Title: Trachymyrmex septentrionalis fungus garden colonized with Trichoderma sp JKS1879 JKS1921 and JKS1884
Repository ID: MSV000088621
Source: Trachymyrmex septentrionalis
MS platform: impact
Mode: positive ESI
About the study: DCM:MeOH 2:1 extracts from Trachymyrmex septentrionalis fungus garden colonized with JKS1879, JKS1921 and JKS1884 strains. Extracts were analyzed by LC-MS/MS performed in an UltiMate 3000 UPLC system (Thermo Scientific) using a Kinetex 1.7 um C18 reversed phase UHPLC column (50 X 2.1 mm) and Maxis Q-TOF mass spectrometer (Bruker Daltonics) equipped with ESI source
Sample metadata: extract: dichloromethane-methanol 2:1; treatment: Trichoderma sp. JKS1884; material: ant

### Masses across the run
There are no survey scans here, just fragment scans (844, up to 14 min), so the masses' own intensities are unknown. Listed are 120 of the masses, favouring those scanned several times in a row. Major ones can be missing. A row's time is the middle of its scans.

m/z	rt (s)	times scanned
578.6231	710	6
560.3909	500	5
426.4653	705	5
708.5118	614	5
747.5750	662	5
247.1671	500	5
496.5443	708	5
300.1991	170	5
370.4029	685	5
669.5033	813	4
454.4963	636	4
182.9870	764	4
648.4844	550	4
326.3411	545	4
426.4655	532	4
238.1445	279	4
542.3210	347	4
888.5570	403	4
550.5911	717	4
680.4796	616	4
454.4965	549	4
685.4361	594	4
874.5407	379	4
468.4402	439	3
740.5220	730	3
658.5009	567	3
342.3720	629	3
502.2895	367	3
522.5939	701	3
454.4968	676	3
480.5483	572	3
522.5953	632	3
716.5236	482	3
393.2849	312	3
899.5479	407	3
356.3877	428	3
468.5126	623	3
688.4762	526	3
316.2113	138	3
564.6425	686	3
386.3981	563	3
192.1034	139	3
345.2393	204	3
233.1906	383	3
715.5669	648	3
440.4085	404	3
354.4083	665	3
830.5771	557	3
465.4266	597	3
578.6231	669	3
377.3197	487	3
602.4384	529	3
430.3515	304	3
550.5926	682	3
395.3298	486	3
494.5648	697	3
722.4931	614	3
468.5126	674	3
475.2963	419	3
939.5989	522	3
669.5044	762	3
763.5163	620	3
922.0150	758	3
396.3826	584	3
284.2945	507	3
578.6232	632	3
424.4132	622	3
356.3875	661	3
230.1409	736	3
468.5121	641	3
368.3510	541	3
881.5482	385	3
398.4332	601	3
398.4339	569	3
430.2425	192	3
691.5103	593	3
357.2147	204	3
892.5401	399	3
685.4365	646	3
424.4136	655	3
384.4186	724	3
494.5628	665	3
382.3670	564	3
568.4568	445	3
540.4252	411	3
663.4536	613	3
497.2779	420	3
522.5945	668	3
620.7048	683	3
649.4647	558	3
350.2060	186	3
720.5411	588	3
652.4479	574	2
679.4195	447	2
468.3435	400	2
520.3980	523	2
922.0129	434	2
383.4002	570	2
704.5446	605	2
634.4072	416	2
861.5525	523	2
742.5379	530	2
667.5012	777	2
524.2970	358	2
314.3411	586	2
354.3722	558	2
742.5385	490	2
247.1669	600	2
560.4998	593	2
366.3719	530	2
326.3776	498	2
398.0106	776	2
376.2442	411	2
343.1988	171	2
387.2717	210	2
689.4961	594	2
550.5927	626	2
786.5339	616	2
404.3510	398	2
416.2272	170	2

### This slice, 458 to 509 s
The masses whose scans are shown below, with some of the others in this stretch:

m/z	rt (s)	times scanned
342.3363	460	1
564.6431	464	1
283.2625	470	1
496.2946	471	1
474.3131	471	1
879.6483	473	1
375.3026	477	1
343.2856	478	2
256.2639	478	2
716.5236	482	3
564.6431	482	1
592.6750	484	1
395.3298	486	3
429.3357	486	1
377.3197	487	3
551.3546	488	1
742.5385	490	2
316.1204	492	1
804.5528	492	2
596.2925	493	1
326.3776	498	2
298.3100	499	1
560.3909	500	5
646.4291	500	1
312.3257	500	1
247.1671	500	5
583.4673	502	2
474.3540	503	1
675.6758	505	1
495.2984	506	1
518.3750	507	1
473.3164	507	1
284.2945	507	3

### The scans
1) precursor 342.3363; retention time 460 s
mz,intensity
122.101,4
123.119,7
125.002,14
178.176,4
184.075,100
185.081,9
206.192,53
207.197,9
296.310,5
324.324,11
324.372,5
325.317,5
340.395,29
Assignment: Candidate ion formulas, none certain: C21H44NO2+ 0.21. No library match.

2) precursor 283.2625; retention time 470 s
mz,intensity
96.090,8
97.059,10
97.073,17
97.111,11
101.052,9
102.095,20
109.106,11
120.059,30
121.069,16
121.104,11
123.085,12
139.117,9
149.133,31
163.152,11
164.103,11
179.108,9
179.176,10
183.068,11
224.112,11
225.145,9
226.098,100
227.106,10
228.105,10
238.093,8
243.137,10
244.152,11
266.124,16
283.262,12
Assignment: Tentative composition C18H35O2+. Much of the strong signal is not assigned to this ion.

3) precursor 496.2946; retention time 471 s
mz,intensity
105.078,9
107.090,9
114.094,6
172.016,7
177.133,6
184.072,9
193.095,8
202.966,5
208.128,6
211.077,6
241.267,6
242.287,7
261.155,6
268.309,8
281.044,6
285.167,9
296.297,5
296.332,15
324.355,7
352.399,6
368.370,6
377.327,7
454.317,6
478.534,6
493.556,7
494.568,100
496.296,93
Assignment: Tentative composition C28H44NNaO3P+. This ion alone may not settle the call.

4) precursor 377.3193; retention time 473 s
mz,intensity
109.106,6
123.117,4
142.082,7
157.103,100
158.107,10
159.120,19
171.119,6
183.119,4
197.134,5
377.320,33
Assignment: Composition C28H41+; not identified further. A better scan would help confirm this. (p = 0.90).
Peaks:
  377.320 C28H41+ (precursor)
  197.134 C15H17+
  183.119 C14H15+
  171.119 C13H15+
  157.103 C12H13+
  123.117 C9H15+

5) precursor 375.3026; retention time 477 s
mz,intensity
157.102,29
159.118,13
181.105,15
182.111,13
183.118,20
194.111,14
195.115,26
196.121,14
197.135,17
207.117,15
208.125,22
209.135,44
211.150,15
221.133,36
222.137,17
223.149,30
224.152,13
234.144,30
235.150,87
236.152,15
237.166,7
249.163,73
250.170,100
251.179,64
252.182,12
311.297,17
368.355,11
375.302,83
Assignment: Fragments with one fitting formula: 159.118 C12H15+, 157.102 C12H13+. Formula: undetermined. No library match.

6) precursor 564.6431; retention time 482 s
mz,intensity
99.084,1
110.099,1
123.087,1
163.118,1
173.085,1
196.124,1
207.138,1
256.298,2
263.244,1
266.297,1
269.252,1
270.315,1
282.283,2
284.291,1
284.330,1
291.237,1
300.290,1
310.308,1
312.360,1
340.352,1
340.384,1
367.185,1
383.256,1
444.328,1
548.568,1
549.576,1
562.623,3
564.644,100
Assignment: Tentative composition C39H82N+.

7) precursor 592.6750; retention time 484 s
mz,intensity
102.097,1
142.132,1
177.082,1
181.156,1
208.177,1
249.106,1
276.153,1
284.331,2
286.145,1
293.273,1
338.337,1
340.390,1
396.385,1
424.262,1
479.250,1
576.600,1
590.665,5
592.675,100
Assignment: Tentative composition C41H86N+.

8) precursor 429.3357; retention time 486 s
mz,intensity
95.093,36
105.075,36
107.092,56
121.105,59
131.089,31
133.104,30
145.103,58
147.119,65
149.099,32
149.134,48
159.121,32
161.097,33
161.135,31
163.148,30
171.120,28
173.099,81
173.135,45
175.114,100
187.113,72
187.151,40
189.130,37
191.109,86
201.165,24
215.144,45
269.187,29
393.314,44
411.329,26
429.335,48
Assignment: Mass differences fit H2O to 411.329. Fragments with one fitting formula: 173.135 C13H17+, 149.134 C11H17+, 145.103 C11H13+. Formula: undetermined. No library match.

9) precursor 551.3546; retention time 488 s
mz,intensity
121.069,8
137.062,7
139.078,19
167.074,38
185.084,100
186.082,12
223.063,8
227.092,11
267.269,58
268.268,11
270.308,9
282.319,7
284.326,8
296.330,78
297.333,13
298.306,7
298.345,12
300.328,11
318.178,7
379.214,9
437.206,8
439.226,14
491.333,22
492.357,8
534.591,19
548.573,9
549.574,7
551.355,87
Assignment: Tentative composition C29H52NaO8+. A better scan would help confirm this.

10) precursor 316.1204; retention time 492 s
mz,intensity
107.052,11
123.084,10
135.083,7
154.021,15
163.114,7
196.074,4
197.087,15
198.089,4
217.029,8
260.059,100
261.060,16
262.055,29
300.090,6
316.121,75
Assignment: Mass differences fit C4H8 to 260.059. Formula: undetermined. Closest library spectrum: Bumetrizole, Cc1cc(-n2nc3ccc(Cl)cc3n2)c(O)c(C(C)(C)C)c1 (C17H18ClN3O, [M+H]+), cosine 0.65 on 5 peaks; too weak to name it.

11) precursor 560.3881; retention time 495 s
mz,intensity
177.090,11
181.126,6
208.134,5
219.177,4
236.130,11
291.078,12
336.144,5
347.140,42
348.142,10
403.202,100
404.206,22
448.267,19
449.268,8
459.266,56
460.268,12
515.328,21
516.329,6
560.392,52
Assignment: Tentative composition C31H55NNaO6+. A better scan would help confirm this. Much of the strong signal is not assigned to this ion.

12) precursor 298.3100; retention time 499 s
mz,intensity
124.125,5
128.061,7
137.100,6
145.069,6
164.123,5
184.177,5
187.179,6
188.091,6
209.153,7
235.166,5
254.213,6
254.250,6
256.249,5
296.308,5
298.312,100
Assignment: Composition C19H40NO+; not identified further.

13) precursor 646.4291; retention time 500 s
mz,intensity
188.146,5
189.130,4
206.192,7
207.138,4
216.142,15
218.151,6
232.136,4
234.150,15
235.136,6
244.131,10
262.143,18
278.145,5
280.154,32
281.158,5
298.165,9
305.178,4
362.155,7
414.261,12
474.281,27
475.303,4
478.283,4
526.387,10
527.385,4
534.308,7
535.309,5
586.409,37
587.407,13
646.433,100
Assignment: Tentative composition C35H61NNaO8+. (p = 0.69).
Peaks:
  646.433 C35H61NNaO8+ (precursor)
  586.409 C33H57NNaO6+
  534.308 C27H45NNaO8+
  526.387 C31H53NNaO4+
  475.303 C26H44NaO6+
  262.143 C13H21NNaO3+
  244.131 C13H19NNaO2+
  234.150 C14H20NO2+
  232.136 C14H18NO2+
  218.151 C12H21NNaO+
  206.192 C14H24N+

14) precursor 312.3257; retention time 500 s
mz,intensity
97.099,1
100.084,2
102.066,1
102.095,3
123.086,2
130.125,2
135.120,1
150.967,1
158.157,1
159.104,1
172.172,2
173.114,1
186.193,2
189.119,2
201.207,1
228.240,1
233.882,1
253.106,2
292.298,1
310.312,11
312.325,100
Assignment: Tentative composition C20H42NO+.

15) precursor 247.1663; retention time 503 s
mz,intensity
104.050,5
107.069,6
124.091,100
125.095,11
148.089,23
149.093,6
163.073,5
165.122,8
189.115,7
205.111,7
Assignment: Tentative composition C12H19N6+. A better scan would help confirm this. Much of the strong signal is not assigned to this ion.

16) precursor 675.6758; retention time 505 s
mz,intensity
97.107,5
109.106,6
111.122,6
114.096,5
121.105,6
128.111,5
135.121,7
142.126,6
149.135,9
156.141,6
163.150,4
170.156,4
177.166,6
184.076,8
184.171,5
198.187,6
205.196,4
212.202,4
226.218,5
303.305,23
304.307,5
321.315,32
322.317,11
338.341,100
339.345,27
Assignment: Tentative composition C44H87N2O2+. A better scan would help confirm this. (p = 0.83).
Peaks:
  338.341 C22H44NO+
  321.315 C22H41O+
  303.305 C22H39+
  226.218 C14H28NO+
  212.202 C13H26NO+
  205.196 C15H25+
  198.187 C12H24NO+
  184.171 C11H22NO+
  177.166 C13H21+
  163.150 C12H19+

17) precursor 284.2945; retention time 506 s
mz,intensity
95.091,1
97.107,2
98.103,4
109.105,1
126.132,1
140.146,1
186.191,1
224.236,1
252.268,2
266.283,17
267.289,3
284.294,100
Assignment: Tentative composition C18H38NO+. A better scan would help confirm this.

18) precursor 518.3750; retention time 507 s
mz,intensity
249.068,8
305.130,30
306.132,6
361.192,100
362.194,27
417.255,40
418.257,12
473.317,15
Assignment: Candidate ion formulas, none certain: C31H53NO3P+ 0.12. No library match.

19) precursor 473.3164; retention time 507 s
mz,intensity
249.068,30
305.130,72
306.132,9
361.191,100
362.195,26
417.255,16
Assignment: C29H46O3P+; most likely C29H45O3P as [M+H]+. No structure assigned.

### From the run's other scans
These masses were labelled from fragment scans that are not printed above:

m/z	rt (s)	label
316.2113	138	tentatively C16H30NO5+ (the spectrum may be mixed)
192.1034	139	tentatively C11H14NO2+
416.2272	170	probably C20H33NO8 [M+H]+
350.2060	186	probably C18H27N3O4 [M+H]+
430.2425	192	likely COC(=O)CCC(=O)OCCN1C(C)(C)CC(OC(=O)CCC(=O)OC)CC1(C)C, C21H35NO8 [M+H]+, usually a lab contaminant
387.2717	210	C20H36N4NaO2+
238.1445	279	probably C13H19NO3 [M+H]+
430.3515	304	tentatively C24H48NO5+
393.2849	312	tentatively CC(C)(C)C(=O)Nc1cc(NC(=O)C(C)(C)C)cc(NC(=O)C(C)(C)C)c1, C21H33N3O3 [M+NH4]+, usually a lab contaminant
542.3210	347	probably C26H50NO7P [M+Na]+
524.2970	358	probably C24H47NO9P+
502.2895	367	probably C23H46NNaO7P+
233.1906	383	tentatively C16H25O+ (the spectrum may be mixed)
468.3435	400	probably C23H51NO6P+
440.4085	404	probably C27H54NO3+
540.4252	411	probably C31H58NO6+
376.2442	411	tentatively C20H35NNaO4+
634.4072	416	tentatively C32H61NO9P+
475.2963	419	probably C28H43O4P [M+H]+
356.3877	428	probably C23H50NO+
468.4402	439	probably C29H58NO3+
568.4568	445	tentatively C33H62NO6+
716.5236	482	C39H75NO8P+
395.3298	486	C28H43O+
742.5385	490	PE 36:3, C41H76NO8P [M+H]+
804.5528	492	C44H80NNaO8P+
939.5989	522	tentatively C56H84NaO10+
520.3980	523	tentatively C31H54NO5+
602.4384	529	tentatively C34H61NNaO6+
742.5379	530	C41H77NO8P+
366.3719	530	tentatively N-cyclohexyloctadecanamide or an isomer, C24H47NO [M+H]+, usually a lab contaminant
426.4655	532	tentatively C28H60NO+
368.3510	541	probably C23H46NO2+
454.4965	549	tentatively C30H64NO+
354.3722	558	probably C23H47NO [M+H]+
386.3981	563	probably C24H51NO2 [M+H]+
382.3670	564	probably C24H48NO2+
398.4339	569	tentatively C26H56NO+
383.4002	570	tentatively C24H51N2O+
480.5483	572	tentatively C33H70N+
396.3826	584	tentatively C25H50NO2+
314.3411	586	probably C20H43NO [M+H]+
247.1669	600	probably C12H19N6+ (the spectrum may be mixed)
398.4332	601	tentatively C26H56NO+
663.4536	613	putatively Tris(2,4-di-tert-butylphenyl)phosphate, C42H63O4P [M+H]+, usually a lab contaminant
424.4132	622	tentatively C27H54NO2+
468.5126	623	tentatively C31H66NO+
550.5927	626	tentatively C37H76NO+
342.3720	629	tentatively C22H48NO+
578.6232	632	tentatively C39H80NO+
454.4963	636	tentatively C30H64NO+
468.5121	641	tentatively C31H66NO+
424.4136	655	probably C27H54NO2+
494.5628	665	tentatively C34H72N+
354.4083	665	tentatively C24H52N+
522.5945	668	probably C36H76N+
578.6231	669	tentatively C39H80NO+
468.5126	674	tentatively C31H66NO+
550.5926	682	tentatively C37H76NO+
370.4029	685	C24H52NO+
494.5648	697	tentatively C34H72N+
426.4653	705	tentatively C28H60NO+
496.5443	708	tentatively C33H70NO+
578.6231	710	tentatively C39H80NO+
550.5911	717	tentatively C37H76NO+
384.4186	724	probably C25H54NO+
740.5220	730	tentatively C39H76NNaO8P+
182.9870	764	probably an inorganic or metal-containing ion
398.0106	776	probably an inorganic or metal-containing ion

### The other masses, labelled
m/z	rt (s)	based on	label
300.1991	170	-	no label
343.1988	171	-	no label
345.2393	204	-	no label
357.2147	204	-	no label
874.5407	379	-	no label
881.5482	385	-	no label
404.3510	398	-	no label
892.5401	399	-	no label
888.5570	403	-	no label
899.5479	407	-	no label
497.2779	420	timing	probably [M+Na]+ of the molecule that gives 475.2963 (C28H43O4P)
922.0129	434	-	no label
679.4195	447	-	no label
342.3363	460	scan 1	no label
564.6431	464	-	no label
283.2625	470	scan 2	tentatively C18H35O2+ (the spectrum may be mixed)
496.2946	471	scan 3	tentatively C28H44NNaO3P+
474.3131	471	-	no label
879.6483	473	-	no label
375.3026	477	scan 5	no label
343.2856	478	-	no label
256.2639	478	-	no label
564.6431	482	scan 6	tentatively C39H82N+
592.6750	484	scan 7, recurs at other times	tentatively C41H86N+ (perhaps background, or a peak's tail)
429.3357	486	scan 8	no label
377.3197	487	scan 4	probably C28H41+
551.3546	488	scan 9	tentatively C29H52NaO8+
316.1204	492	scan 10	no label
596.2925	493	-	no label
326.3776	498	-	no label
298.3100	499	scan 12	probably C19H40NO+
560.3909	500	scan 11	tentatively C31H55NNaO6+ (the spectrum may be mixed)
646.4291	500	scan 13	tentatively C35H61NNaO8+
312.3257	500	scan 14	tentatively C20H42NO+
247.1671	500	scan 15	tentatively C12H19N6+ (the spectrum may be mixed)
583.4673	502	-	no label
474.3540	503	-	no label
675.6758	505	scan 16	tentatively C44H87N2O2+
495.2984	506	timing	probably [M+Na]+ of the molecule that gives 473.3164 (C29H45O3P)
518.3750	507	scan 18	no label
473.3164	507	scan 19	probably C29H45O3P [M+H]+
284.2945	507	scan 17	tentatively C18H38NO+
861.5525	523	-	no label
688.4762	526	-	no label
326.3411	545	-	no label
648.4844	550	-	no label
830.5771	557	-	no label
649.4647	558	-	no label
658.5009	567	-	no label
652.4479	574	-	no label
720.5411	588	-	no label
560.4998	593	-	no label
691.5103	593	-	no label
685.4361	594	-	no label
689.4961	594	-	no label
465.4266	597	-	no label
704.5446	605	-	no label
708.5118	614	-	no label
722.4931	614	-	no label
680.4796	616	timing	probably [M+NH4]+ of the molecule that gives 663.4536 (putatively Tris(2,4-di-tert-butylphenyl)phosphate), usually a lab contaminant
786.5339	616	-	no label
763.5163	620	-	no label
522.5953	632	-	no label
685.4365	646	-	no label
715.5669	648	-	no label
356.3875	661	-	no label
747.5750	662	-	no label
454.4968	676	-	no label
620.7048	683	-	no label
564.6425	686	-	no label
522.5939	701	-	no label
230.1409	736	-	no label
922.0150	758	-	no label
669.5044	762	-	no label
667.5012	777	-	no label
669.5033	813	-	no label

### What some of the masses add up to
- At 419 s, 2 masses probably come from one molecule, C28H43O4P: 475.2963 [M+H]+ and 497.2779 [M+Na]+.
- At 507 s, 2 masses probably come from one molecule, C29H45O3P: 473.3164 [M+H]+ and 495.2984 [M+Na]+.
- At 613 s, 2 masses probably come from one molecule, putatively Tris(2,4-di-tert-butylphenyl)phosphate (C42H63O4P), usually a lab contaminant: 663.4536 [M+H]+ and 680.4796 [M+NH4]+.